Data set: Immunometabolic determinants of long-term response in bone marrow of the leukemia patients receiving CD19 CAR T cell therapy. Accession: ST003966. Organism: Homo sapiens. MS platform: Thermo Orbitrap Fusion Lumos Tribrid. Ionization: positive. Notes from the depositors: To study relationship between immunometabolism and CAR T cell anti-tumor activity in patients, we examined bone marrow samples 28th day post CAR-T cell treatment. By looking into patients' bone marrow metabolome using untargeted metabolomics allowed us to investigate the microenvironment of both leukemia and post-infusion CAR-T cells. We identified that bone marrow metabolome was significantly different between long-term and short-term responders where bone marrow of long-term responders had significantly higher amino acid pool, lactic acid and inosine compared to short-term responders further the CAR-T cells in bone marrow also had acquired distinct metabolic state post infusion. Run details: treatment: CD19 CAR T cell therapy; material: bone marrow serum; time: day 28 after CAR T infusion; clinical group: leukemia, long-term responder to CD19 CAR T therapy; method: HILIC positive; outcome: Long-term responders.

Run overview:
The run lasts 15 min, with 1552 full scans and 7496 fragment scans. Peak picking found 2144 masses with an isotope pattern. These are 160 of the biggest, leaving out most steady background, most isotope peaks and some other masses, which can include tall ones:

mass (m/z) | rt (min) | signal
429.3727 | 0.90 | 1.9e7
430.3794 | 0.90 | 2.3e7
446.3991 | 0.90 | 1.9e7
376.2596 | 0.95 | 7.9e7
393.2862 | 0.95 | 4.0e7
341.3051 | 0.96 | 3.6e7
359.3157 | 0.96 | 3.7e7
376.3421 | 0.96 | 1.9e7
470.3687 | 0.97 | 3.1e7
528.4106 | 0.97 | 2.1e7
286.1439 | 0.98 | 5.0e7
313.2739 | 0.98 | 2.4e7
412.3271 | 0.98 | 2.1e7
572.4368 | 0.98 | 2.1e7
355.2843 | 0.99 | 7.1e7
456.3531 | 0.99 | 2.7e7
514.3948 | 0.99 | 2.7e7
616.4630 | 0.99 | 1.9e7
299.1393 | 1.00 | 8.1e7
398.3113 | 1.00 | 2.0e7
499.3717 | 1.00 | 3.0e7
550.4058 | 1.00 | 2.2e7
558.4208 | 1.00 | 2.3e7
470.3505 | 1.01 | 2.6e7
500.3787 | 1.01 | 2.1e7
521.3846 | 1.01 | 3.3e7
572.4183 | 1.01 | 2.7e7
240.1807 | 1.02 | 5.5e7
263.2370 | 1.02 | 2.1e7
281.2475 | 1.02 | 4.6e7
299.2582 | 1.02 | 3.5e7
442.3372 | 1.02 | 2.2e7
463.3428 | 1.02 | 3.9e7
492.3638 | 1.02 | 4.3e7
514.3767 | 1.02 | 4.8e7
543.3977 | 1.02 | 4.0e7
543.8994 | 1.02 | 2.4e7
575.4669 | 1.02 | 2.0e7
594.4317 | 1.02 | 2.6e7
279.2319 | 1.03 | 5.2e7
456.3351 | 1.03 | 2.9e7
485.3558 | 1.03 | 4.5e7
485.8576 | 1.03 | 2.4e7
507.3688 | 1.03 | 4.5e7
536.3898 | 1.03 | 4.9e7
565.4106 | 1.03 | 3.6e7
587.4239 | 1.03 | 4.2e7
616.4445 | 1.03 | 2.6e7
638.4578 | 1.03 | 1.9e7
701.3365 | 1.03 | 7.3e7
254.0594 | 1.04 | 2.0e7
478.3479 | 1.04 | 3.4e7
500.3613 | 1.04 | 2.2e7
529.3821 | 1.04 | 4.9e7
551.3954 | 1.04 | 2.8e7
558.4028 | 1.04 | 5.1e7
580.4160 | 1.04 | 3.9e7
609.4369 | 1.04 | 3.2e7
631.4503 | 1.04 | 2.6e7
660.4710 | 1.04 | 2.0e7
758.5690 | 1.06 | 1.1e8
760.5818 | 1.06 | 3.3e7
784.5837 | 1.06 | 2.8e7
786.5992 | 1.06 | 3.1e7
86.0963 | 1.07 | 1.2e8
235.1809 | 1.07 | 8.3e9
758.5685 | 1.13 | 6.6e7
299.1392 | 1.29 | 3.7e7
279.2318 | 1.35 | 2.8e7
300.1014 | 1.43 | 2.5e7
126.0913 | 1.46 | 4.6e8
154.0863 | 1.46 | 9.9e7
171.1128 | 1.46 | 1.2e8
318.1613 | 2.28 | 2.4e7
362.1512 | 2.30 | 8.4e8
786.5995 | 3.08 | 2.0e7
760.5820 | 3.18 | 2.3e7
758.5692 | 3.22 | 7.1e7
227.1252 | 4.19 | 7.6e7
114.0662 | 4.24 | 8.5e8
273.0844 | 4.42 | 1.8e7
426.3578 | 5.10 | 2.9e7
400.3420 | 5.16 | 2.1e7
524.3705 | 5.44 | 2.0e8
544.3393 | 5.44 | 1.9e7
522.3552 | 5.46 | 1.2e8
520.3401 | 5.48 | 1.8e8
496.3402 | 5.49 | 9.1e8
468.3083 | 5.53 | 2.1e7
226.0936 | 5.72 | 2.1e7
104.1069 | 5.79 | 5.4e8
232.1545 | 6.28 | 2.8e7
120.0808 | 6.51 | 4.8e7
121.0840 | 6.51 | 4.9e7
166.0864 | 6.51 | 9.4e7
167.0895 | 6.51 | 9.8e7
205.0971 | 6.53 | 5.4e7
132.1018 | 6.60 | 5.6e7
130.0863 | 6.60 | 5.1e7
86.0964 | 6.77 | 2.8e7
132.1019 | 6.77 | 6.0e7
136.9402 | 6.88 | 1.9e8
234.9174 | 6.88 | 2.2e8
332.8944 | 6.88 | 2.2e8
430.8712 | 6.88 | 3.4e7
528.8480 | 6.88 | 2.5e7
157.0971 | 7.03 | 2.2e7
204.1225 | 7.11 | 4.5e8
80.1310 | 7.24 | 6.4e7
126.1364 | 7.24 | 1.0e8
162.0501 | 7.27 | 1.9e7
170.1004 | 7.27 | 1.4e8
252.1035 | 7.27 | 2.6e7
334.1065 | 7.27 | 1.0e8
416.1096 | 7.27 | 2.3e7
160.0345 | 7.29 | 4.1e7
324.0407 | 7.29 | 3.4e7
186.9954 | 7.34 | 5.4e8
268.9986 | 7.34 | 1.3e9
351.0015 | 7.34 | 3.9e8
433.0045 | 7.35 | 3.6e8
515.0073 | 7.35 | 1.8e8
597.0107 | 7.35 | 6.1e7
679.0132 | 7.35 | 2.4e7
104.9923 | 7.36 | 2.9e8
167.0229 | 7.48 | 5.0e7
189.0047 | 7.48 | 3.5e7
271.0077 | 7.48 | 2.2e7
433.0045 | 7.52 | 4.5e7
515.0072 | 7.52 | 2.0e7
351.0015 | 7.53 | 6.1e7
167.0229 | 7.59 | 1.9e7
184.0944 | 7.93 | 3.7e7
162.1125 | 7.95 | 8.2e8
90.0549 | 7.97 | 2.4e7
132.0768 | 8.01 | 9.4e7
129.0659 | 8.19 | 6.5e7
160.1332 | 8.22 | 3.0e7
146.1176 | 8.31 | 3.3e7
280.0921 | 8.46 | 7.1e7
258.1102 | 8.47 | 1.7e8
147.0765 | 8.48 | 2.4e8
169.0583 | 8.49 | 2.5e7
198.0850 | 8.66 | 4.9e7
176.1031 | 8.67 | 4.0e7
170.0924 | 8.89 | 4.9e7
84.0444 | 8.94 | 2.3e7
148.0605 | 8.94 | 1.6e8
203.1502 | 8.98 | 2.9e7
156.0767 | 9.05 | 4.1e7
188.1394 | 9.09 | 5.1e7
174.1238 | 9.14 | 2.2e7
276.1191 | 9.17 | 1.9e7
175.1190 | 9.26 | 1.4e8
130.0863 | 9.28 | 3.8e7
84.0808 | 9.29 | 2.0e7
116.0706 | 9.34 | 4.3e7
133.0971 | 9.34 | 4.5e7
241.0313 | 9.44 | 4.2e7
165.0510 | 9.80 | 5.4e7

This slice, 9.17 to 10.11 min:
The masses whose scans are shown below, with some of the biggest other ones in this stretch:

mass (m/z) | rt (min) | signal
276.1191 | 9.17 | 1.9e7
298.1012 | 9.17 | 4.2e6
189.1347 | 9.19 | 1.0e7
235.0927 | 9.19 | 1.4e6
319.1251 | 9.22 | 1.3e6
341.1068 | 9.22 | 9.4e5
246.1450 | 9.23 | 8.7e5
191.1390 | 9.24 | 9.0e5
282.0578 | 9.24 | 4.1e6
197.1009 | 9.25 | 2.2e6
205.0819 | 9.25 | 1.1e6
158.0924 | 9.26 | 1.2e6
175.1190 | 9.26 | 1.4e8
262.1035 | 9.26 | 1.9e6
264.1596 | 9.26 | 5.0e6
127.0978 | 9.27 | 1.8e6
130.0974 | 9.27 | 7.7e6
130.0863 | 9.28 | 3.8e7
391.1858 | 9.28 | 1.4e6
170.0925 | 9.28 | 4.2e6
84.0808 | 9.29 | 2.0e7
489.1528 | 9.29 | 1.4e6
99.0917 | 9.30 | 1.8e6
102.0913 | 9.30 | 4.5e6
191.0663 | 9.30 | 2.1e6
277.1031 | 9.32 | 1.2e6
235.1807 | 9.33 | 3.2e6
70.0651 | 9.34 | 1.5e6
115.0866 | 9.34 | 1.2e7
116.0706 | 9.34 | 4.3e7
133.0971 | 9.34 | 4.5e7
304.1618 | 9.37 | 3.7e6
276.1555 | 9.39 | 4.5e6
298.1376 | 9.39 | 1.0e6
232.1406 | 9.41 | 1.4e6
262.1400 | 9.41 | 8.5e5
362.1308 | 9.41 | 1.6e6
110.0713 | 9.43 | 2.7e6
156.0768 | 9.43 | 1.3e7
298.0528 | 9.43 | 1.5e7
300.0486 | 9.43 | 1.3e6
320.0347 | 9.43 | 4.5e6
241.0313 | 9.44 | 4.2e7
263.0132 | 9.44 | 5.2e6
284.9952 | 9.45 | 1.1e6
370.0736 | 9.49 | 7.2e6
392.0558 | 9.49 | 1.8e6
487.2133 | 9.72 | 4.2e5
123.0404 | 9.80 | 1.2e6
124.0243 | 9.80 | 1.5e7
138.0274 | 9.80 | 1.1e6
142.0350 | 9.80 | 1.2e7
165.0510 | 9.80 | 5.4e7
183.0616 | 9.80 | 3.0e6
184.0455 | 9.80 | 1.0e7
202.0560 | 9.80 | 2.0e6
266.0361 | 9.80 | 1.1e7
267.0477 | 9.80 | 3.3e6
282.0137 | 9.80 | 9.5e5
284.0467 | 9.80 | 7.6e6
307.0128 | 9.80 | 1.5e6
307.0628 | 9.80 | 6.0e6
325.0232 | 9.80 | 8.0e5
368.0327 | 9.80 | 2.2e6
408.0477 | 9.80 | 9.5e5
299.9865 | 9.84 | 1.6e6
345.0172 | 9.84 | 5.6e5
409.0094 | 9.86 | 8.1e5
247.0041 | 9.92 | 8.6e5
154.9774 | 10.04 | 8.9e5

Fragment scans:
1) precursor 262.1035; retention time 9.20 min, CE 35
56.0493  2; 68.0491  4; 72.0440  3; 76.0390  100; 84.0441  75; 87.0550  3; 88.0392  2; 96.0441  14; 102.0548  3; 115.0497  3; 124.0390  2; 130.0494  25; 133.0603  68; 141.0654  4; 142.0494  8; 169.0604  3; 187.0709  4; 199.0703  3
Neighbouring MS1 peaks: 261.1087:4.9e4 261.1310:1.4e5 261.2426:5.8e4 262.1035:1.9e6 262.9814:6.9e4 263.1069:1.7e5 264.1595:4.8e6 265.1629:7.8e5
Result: Likely formula C9H15N3O6 ([M+H]+, ion C9H16N3O6+). Confidence 1.00. Class: Carboxylic acids and derivatives.
Peaks: m/z 187.0709 C7H11N2O4+; m/z 142.0494 C6H8NO3+; m/z 141.0654 C6H9N2O2+; m/z 133.0603 C4H9N2O3+; m/z 130.0494 C5H8NO3+; m/z 96.0441 C5H6NO+; m/z 84.0441 C4H6NO+; m/z 76.0390 C2H6NO2+
Ranked candidates for C9H15N3O6 [M+H]+: NC(CCC(=O)NCC(=O)NCC(=O)O)C(=O)O 0.45; something else 0.55

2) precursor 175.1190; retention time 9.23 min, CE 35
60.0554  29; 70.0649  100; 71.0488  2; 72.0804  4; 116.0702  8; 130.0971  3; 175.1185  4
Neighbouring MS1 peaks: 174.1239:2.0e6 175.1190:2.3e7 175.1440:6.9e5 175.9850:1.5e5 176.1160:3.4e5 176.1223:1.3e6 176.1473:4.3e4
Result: Level 2: Arginine | C6H14N4O2 | [M+H]+ | C(CCNC(=N)N)C(N)C(=O)O. Compound class: Carboxylic acids and derivatives.
Peaks: m/z 175.1185 precursor; m/z 130.0971 C5H12N3O+; m/z 116.0702 C5H10NO2+; m/z 72.0804 C4H10N+; m/z 71.0488 C4H7O+; m/z 70.0649 C4H8N+

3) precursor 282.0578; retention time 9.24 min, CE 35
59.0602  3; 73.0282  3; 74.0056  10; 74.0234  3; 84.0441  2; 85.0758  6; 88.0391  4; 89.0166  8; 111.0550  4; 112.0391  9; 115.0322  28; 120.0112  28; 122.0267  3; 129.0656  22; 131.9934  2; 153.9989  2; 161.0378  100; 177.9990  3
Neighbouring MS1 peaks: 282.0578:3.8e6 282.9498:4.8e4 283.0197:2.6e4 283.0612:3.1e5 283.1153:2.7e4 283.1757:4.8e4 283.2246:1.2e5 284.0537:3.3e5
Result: Likely formula C8H15N3O4S2 ([M+H]+, ion C8H16N3O4S2+). Confidence 0.99. Class: Carboxylic acids and derivatives.
Peaks: m/z 161.0378 C5H9N2O2S+; m/z 129.0656 C5H9N2O2+; m/z 120.0112 C3H6NO2S+; m/z 115.0322 C4H7N2S+; m/z 112.0391 C5H6NO2+; m/z 89.0166 C2H5N2S+; m/z 85.0758 C4H9N2+; m/z 74.0056 C2H4NS+
Ranked candidates for C8H15N3O4S2 [M+H]+: CC(N)=NC(CSSCC(N)C(=O)O)C(=O)O (in silico) 0.18; NC=CC(N)(CSSCC(N)C(=O)O)C(=O)O 0.06; something else 0.76

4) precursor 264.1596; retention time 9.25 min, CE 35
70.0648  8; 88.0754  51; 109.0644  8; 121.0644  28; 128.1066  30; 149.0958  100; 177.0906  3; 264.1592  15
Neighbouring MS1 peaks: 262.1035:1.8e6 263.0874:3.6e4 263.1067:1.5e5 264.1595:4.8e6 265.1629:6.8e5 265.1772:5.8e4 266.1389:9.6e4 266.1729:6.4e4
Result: Composition C15H22NO3+; not identified further. Confidence 1.00. Class: Organooxygen compounds.
Peaks: m/z 264.1592 precursor; m/z 149.0958 C10H13O+; m/z 128.1066 C7H14NO+; m/z 121.0644 C8H9O+; m/z 109.0644 C7H9O+; m/z 88.0754 C4H10NO+; m/z 70.0648 C4H8N+

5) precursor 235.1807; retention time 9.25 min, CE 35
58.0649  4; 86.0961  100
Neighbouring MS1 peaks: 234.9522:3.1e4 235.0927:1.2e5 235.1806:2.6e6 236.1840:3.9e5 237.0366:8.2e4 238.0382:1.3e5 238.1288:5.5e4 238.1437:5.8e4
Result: Likely formula C14H22N2O ([M+H]+, ion C14H23N2O+). Confidence 0.98.
Peaks: m/z 86.0961 C5H12N+

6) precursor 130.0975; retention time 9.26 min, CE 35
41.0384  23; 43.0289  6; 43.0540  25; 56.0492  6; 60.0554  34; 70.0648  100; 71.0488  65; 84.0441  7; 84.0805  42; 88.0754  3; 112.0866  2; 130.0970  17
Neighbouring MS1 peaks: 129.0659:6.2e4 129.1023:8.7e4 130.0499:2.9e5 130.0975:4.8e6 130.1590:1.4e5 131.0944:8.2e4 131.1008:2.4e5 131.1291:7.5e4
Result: Composition C5H12N3O+; not identified further. May be an in-source fragment. Confidence 0.99.
Peaks: m/z 130.0970 precursor; m/z 84.0441 C4H6NO+; m/z 71.0488 C4H7O+; m/z 70.0648 C4H8N+; m/z 56.0492 C3H6N+; m/z 43.0540 C3H7+; m/z 41.0384 C3H5+

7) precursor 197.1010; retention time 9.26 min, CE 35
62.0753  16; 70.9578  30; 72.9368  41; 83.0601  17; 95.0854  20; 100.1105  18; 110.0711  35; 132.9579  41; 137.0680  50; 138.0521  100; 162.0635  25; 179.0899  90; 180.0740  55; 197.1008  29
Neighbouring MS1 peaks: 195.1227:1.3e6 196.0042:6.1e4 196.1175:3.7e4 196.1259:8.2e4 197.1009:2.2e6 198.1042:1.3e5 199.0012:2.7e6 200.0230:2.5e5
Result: Comes out with scan 2, and together they fit one molecule, C6H14N4O2, as [M+H]+ there and [M+Na]+ here. [M+Na]+ of C6H14N4O2. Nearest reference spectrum Arginine, C(CCC(N)C(=O)O)NC(=N)N; the fit is partial, so an isomer is as likely. (Organic acids and derivatives > Carboxylic acids and derivatives).
Peaks: m/z 197.1008 precursor; m/z 180.0740 C6H11N3NaO2+; m/z 179.0899 C6H12N4NaO+; m/z 138.0521 C5H9NNaO2+; m/z 137.0680 C5H10N2NaO+; m/z 110.0711 C5H8N3+

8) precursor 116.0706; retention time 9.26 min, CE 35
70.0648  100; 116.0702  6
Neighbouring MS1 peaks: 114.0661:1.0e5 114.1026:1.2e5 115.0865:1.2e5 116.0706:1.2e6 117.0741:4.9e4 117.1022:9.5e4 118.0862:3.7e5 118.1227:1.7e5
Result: Composition C5H10NO2+; not identified further. This ion alone may not settle the call. Confidence 0.98.
Peaks: m/z 116.0702 precursor; m/z 70.0648 C4H8N+

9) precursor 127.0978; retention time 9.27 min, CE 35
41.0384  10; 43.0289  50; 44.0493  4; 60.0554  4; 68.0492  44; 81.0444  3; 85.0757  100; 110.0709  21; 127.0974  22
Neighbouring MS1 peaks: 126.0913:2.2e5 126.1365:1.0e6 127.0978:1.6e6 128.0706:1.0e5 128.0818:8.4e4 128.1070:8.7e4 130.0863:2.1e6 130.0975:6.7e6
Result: Likely formula C5H10N4 ([M+H]+, ion C5H11N4+). Confidence 0.98. Class: Organonitrogen compounds.
Peaks: m/z 127.0974 precursor; m/z 110.0709 C5H8N3+; m/z 85.0757 C4H9N2+; m/z 68.0492 C4H6N+; m/z 44.0493 C2H6N+; m/z 41.0384 C3H5+
Ranked candidates for C5H10N4 [M+H]+: 2-(3-cyanopropyl)guanidine, N#CCCCN=C(N)N 0.50; CC1CC=NN1C(=N)N (in silico) 0.03; something else 0.47

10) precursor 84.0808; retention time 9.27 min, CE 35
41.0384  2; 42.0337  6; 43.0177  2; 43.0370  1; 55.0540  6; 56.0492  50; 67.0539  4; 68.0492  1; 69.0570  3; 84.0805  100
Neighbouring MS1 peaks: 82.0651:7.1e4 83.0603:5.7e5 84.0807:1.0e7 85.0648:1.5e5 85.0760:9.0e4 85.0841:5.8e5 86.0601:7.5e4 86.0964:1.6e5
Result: Composition C5H10N+; not identified further. Confidence 1.00.
Peaks: m/z 84.0805 precursor; m/z 67.0539 C5H7+; m/z 56.0492 C3H6N+; m/z 55.0540 C4H7+; m/z 42.0337 C2H4N+

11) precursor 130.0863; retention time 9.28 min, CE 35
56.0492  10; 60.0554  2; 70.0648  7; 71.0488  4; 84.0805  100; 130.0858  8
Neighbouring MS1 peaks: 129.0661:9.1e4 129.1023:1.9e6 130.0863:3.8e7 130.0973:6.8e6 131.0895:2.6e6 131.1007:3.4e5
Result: Composition C6H12NO2+; not identified further. Confidence 1.00. Class: Carboxylic acids and derivatives.
Peaks: m/z 130.0858 precursor; m/z 84.0805 C5H10N+; m/z 71.0488 C4H7O+; m/z 70.0648 C4H8N+; m/z 56.0492 C3H6N+

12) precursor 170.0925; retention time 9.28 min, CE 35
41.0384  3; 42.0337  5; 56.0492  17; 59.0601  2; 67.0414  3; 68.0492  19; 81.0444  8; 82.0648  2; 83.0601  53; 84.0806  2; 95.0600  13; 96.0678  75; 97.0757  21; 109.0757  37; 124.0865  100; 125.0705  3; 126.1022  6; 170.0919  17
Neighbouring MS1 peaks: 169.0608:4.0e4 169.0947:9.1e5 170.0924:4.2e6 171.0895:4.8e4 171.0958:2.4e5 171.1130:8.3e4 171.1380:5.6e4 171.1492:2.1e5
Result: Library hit: 1-Methyl-L-histidine; C7H11N3O2; [M+H]+; Cn1cnc(CC(N)C(=O)O)c1. The isomer 3-methylhistidine (Cn1cncc1CC(N)C(=O)O) fits about as well. (Organic acids and derivatives / Carboxylic acids and derivatives).
Peaks: m/z 170.0919 precursor; m/z 126.1022 C6H12N3+; m/z 125.0705 C6H9N2O+; m/z 124.0865 C6H10N3+; m/z 109.0757 C6H9N2+; m/z 97.0757 C5H9N2+; m/z 95.0600 C5H7N2+; m/z 83.0601 C4H7N2+; m/z 82.0648 C5H8N+; m/z 81.0444 C4H5N2+; m/z 68.0492 C4H6N+; m/z 59.0601 C2H7N2+; m/z 56.0492 C3H6N+; m/z 42.0337 C2H4N+; m/z 41.0384 C3H5+

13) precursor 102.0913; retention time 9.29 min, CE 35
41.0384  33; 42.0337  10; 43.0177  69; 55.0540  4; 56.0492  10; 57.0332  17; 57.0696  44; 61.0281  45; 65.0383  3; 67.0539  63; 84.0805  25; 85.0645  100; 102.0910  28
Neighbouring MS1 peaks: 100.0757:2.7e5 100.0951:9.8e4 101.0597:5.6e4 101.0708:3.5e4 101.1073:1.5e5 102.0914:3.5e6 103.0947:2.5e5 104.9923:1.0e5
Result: Composition C5H12NO+; not identified further. Confidence 1.00.
Peaks: m/z 102.0910 precursor; m/z 85.0645 C5H9O+; m/z 84.0805 C5H10N+; m/z 67.0539 C5H7+; m/z 57.0696 C4H9+; m/z 57.0332 C3H5O+; m/z 56.0492 C3H6N+; m/z 55.0540 C4H7+; m/z 43.0177 C2H3O+; m/z 42.0337 C2H4N+; m/z 41.0384 C3H5+

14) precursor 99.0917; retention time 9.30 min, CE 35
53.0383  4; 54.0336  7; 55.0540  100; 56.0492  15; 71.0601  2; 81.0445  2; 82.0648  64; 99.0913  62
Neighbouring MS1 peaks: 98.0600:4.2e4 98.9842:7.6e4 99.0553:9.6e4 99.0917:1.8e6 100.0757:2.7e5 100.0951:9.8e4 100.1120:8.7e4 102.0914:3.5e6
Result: Composition C5H11N2+; not identified further. Confidence 1.00. Class: Organonitrogen compounds.
Peaks: m/z 99.0913 precursor; m/z 82.0648 C5H8N+; m/z 56.0492 C3H6N+; m/z 55.0540 C4H7+; m/z 54.0336 C3H4N+
Ranked candidates for C5H10N2 [M+H]+: 5-aminopentanenitrile, N#CCCCCN 0.44; something else 0.56

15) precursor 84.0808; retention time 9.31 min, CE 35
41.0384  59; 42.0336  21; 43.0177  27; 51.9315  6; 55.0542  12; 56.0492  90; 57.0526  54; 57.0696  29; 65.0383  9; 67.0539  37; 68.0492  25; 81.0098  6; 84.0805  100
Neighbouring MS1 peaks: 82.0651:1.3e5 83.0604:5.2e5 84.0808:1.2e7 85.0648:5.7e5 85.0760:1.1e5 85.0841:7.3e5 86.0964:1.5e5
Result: Appears at about the same time as scan 11, which has this ion among its fragments, so it may be a piece broken off in the ion source. Without that clue: Composition C5H10N+; not identified further. May be an in-source fragment. Confidence 0.99.
Peaks: m/z 84.0805 precursor; m/z 68.0492 C4H6N+; m/z 67.0539 C5H7+; m/z 57.0696 C4H9+; m/z 56.0492 C3H6N+; m/z 55.0542 C4H7+; m/z 42.0336 C2H4N+; m/z 41.0384 C3H5+

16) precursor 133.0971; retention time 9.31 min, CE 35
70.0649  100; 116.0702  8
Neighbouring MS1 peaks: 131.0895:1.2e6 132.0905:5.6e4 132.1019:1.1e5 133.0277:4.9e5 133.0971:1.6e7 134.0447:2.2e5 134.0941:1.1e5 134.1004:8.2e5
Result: [M+H]+ of C5H12N2O2, probably Ornithine, NCCCC(N)C(=O)O. Confidence 0.83. Class: Carboxylic acids and derivatives.
Peaks: m/z 116.0702 C5H10NO2+; m/z 70.0649 C4H8N+
Ranked candidates for C5H12N2O2 [M+H]+: Ornithine, NCCCC(N)C(=O)O 0.83; something else 0.17

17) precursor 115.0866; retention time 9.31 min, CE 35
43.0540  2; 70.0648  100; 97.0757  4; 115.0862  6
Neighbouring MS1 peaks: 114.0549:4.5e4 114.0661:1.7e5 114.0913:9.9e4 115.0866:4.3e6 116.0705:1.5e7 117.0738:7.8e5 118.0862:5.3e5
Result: Composition C5H11N2O+; not identified further. Confidence 1.00. Class: Carboxylic acids and derivatives.
Peaks: m/z 115.0862 precursor; m/z 70.0648 C4H8N+
Ranked candidates: 3-aminopiperidin-2-one, NC1CCCNC1=O as [M+H]+ 0.26; Ornithine, NCCCC(N)C(=O)O as [M+H-H2O]+ 0.16; prolinamide, NC(=O)C1CCCN1 as [M+H]+ 0.04; something else 0.54

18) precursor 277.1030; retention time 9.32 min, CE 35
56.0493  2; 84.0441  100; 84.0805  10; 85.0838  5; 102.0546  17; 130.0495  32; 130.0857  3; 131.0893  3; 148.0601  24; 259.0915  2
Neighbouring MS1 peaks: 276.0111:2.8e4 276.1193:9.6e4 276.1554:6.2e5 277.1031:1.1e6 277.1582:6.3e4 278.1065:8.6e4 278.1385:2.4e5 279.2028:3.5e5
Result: Tentatively Glu-glu, NC(CCC(=O)O)C(=O)NC(CCC(=O)O)C(=O)O or a related isomer (C10H16N2O7, [M+H]+). Confidence 0.69. Class: Carboxylic acids and derivatives.
Peaks: m/z 148.0601 C5H10NO4+; m/z 130.0495 C5H8NO3+; m/z 102.0546 C4H8NO2+; m/z 84.0805 C5H10N+; m/z 84.0441 C4H6NO+

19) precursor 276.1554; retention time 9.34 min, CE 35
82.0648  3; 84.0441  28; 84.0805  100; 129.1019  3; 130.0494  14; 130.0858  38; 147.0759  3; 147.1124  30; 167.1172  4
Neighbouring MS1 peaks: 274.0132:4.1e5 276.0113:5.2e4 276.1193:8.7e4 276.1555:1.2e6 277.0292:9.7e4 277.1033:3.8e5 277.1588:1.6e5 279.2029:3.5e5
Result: C11H21N3O5, [M+H]+, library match (level 2). SMILES C(CCCC(N)C(=O)O)NC(=O)CCC(N)C(=O)O. Belongs to Organic acids and derivatives > Carboxylic acids and derivatives.
Peaks: m/z 167.1172 C9H15N2O+; m/z 147.1124 C6H15N2O2+; m/z 130.0858 C6H12NO2+; m/z 130.0494 C5H8NO3+; m/z 129.1019 C6H13N2O+; m/z 84.0805 C5H10N+; m/z 84.0441 C4H6NO+; m/z 82.0648 C5H8N+

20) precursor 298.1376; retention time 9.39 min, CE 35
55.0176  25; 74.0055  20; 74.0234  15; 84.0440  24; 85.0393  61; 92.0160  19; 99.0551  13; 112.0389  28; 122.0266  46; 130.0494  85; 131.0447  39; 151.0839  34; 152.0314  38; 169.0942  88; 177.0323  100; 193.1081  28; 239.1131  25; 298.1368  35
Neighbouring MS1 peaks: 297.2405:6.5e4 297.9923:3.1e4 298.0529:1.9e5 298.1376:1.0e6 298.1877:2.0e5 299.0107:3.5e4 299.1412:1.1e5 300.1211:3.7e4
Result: Elutes with scan 19, and the two masses fit one molecule, C11H21N3O5, as [M+H]+ there and [M+Na]+ here. That would make the ion C11H21N3NaO5+.
Peaks: m/z 298.1368 precursor; m/z 169.0942 C6H14N2NaO2+; m/z 152.0314 C5H7NNaO3+; m/z 151.0839 C6H12N2NaO+; m/z 131.0447 C4H7N2O3+; m/z 130.0494 C5H8NO3+; m/z 112.0389 C5H6NO2+; m/z 99.0551 C4H7N2O+; m/z 85.0393 C3H5N2O+; m/z 84.0440 C4H6NO+; m/z 74.0234 C2H4NO2+; m/z 55.0176 C3H3O+

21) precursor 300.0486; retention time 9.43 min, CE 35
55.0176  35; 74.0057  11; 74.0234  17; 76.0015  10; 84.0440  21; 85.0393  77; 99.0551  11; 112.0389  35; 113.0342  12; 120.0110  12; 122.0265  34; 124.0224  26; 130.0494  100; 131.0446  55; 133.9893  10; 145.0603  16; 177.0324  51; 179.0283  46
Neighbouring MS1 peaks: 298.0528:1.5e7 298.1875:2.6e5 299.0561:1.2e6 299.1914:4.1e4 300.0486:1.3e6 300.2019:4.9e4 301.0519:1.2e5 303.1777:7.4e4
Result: Fragments with one fitting formula: 145.0603 C5H9N2O3+, 130.0494 C5H8NO3+, 113.0342 C4H5N2O2+, 112.0389 C5H6NO2+, 99.0551 C4H7N2O+, 85.0393 C3H5N2O+, 84.0440 C4H6NO+, 74.0234 C2H4NO2+, 55.0176 C3H3O+. Often a marker: 84.0440 (glutamate or glutamine fragment); isomers are possible.

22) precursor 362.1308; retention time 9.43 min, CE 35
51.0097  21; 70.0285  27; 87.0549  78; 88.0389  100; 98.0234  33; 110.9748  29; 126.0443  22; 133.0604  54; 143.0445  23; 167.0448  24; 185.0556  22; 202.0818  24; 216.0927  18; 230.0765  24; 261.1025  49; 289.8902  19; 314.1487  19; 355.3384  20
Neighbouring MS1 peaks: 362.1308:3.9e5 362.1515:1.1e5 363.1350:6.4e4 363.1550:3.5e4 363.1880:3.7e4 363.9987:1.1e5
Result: Best ion formula, uncertain: C12H20N5O8+. Confidence 0.66.
Peaks: m/z 230.0765 C8H12N3O5+; m/z 202.0818 C7H12N3O4+; m/z 185.0556 C7H9N2O4+; m/z 167.0448 C7H7N2O3+; m/z 143.0445 C5H7N2O3+; m/z 133.0604 C4H9N2O3+; m/z 98.0234 C4H4NO2+; m/z 88.0389 C3H6NO2+; m/z 87.0549 C3H7N2O+; m/z 70.0285 C3H4NO+; m/z 51.0097 C3HN+•
Ranked candidates for C12H19N5O8 [M+H]+: Asn-Asp-Asn, NC(=O)CC(N)C(=O)NC(CC(=O)O)C(=O)NC(CC(N)=O)C(=O)O 0.13; Asp-Asn-Asn, NC(=O)CC(NC(=O)C(CC(N)=O)NC(=O)C(N)CC(=O)O)C(=O)O 0.10; something else 0.77

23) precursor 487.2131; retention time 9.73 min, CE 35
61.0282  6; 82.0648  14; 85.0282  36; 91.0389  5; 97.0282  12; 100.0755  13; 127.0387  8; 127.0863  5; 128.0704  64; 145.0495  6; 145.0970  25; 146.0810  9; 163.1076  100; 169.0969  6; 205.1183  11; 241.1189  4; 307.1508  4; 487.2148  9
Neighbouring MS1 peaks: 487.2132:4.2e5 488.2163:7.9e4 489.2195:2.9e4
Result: Level 3: C18H34N2O13 | [M+H]+ | Glucosylgalactosyl hydroxylysine or isomer | C1(O)C(OC2C(OC(CN)CCC(N)C(=O)O)OC(CO)C(O)C2O)OC(CO)C(O)C1O. Class: Lipids and lipid-like molecules / Fatty Acyls.
Peaks: m/z 487.2148 precursor; m/z 205.1183 C8H17N2O4+; m/z 169.0969 C8H13N2O2+; m/z 163.1076 C6H15N2O3+; m/z 146.0810 C6H12NO3+; m/z 145.0970 C6H13N2O2+; m/z 128.0704 C6H10NO2+; m/z 127.0387 C6H7O3+; m/z 100.0755 C5H10NO+

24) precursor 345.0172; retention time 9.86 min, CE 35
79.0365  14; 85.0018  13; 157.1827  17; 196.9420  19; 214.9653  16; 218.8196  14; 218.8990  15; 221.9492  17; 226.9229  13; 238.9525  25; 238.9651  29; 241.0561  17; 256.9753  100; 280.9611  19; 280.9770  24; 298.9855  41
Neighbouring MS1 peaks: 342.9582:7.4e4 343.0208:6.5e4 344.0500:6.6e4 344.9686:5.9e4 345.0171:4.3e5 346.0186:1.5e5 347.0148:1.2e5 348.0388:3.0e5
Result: Reads as inorganic or metal-containing ion. Confidence 0.65.

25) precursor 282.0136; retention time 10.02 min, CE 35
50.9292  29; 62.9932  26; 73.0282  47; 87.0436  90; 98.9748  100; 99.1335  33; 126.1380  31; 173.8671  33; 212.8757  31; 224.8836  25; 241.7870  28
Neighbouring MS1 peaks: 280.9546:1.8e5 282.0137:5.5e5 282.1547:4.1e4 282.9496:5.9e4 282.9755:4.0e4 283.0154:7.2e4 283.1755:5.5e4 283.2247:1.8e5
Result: Reads as inorganic or metal-containing ion. This scan alone may not settle the call. Confidence 0.78.

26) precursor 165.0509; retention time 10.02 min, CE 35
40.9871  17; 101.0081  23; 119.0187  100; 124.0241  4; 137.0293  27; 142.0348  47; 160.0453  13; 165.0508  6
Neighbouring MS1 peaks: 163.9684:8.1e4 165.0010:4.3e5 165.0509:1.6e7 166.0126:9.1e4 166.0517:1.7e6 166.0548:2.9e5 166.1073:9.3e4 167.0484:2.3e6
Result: Reads as magnesium adduct ion (MgC6H9N2O2+). Confidence 0.76.

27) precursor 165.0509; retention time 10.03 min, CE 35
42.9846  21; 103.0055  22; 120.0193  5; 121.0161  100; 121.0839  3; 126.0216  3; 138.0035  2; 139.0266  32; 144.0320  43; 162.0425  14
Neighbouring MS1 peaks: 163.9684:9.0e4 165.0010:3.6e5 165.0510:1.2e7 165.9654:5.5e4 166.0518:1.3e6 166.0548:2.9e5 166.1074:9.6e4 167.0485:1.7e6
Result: Reads as magnesium adduct ion (MgC6H9N2O2+). This scan alone may not settle the call. Confidence 0.74.

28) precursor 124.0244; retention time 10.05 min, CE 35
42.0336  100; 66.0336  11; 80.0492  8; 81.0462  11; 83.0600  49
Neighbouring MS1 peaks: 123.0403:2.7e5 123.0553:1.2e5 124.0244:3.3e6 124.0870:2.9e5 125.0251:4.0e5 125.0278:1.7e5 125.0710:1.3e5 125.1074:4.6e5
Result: Not annotated.

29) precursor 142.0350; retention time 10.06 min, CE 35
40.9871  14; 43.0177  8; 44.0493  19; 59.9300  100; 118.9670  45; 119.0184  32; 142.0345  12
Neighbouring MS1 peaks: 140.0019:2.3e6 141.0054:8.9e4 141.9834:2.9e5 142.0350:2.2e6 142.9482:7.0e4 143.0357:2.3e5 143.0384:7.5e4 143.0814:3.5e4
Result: No confident match or formula.

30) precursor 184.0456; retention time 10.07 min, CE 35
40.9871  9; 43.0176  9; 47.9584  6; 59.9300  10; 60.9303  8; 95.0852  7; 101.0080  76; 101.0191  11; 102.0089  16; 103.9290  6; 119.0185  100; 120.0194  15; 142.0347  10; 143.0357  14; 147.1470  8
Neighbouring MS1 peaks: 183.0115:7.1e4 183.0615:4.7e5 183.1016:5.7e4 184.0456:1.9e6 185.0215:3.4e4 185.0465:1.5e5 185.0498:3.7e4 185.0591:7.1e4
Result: Unassigned.

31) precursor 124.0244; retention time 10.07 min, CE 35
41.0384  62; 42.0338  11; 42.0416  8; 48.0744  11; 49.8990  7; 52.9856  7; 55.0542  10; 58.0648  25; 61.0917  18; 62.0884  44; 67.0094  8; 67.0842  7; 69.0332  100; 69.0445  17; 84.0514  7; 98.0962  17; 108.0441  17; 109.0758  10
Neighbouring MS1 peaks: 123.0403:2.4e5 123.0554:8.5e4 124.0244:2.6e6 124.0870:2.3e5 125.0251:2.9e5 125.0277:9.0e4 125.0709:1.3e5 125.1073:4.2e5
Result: Fragments with one fitting formula: 69.0445 C3H5N2+.

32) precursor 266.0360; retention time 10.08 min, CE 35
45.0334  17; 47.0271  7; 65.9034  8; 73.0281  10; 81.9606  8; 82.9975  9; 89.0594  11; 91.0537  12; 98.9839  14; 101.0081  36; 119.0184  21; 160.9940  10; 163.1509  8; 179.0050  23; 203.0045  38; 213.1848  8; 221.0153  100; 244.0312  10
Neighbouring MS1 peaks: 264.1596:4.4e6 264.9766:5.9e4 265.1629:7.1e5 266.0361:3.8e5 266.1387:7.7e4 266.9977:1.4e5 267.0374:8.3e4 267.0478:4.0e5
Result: Fragments with one fitting formula: 73.0281 C3H5O2+, 45.0334 C2H5O+.

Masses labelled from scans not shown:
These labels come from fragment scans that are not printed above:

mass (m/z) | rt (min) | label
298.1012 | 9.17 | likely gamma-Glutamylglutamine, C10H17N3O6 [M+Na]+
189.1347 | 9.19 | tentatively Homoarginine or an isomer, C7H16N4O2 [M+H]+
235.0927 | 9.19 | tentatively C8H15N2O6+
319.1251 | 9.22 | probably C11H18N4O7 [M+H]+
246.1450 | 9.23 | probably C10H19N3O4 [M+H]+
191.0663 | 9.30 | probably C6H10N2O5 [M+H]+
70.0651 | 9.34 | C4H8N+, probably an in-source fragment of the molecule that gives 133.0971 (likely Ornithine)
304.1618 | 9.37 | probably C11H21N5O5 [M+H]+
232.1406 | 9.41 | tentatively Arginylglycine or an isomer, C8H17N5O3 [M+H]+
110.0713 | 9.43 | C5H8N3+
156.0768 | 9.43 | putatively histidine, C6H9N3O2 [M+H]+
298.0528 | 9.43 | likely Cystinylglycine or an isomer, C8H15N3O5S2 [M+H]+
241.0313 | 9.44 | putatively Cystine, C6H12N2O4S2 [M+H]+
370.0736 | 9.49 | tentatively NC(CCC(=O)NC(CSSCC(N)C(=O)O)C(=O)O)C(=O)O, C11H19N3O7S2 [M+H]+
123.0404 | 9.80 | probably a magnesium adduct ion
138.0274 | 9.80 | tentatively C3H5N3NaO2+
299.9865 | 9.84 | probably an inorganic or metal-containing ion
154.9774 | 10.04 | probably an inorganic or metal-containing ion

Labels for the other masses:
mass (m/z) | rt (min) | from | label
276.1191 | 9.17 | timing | probably [M+H]+ of the molecule that gives 298.1012 (likely gamma-Glutamylglutamine)
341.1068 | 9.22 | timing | probably [M+Na]+ of the molecule that gives 319.1251 (C11H18N4O7)
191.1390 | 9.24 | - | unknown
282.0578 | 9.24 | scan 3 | probably C8H15N3O4S2 [M+H]+
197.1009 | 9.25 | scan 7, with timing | probably [M+Na]+ of the molecule that gives 175.1190 (putatively Arginine)
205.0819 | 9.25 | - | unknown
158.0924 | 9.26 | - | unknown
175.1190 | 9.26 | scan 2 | putatively Arginine, C6H14N4O2 [M+H]+
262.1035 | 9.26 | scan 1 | probably C9H15N3O6 [M+H]+
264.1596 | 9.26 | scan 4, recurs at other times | C15H22NO3+ (perhaps background, or a peak's tail)
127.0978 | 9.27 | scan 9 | probably C5H10N4 [M+H]+
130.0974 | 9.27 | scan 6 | C5H12N3O+
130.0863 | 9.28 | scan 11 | C6H12NO2+
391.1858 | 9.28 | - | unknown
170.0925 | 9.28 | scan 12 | putatively 1-Methyl-L-histidine or an isomer, C7H11N3O2 [M+H]+
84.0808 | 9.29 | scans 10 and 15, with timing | C5H10N+, probably an in-source fragment of the molecule that gives 130.0863 (C6H12NO2+)
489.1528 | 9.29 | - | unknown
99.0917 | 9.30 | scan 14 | C5H11N2+
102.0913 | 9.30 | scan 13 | C5H12NO+
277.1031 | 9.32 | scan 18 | tentatively Glu-glu or an isomer, C10H16N2O7 [M+H]+
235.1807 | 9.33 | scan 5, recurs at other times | probably C14H22N2O [M+H]+ (perhaps background, or a peak's tail)
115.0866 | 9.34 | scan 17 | C5H11N2O+
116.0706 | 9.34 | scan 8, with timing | probably [M+H-NH3]+ of the molecule that gives 133.0971 (likely Ornithine)
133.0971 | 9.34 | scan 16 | likely Ornithine, C5H12N2O2 [M+H]+
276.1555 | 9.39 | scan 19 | putatively NC(CCCCNC(=O)CCC(N)C(=O)O)C(=O)O, C11H21N3O5 [M+H]+
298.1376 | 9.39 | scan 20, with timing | probably [M+Na]+ of the molecule that gives 276.1555 (putatively NC(CCCCNC(=O)CCC(N)C(=O)O)C(=O)O)
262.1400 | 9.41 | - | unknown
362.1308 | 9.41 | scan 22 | tentatively C12H20N5O8+
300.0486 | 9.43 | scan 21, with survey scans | probably an isotope peak of 298.0528
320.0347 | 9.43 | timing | probably [M+Na]+ of the molecule that gives 298.0528 (likely Cystinylglycine or an isomer)
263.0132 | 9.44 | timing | probably [M+Na]+ of the molecule that gives 241.0313 (putatively Cystine)
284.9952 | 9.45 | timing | probably [M+2Na-H]+ of the molecule that gives 241.0313 (putatively Cystine)
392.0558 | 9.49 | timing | probably [M+Na]+ of the molecule that gives 370.0736 (tentatively NC(CCC(=O)NC(CSSCC(N)C(=O)O)C(=O)O)C(=O)O)
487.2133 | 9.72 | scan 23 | tentatively Glucosylgalactosyl hydroxylysine or an isomer, C18H34N2O13 [M+H]+
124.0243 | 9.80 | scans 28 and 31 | unknown
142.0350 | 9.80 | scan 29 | unknown
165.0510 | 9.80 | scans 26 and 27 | probably a magnesium adduct ion
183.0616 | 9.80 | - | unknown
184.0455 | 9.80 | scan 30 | unknown
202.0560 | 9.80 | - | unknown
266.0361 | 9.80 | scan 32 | unknown
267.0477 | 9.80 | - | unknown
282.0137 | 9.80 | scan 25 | probably an inorganic or metal-containing ion
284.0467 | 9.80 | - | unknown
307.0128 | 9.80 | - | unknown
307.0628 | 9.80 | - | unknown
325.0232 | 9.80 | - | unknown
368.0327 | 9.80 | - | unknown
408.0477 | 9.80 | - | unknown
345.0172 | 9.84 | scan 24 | probably an inorganic or metal-containing ion
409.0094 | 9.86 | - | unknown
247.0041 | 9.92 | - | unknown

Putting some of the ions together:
- At 9.17 min, 2 masses probably come from one molecule, likely gamma-Glutamylglutamine (C10H17N3O6): 298.1012 [M+Na]+ and 276.1191 [M+H]+.
- At 9.22 min, 2 masses probably come from one molecule, C11H18N4O7: 319.1251 [M+H]+ and 341.1068 [M+Na]+.
- At 9.26 min, 2 masses probably come from one molecule, putatively Arginine (C6H14N4O2): 175.1190 [M+H]+ and 197.1009 [M+Na]+.
- At 9.34 min, 3 masses probably come from one molecule, likely Ornithine (C5H12N2O2): 133.0971 [M+H]+, 116.0706 [M+H-NH3]+ and 70.0651 fragment.
- At 9.39 min, 2 masses probably come from one molecule, putatively NC(CCCCNC(=O)CCC(N)C(=O)O)C(=O)O (C11H21N3O5): 276.1555 [M+H]+ and 298.1376 [M+Na]+.
- At 9.43 min, 2 masses probably come from one molecule, likely Cystinylglycine or an isomer (C8H15N3O5S2): 298.0528 [M+H]+ and 320.0347 [M+Na]+.
- At 9.44 min, 3 masses probably come from one molecule, putatively Cystine (C6H12N2O4S2): 241.0313 [M+H]+, 263.0132 [M+Na]+ and 284.9952 [M+2Na-H]+.
- At 9.49 min, 2 masses probably come from one molecule, tentatively NC(CCC(=O)NC(CSSCC(N)C(=O)O)C(=O)O)C(=O)O (C11H19N3O7S2): 370.0736 [M+H]+ and 392.0558 [M+Na]+.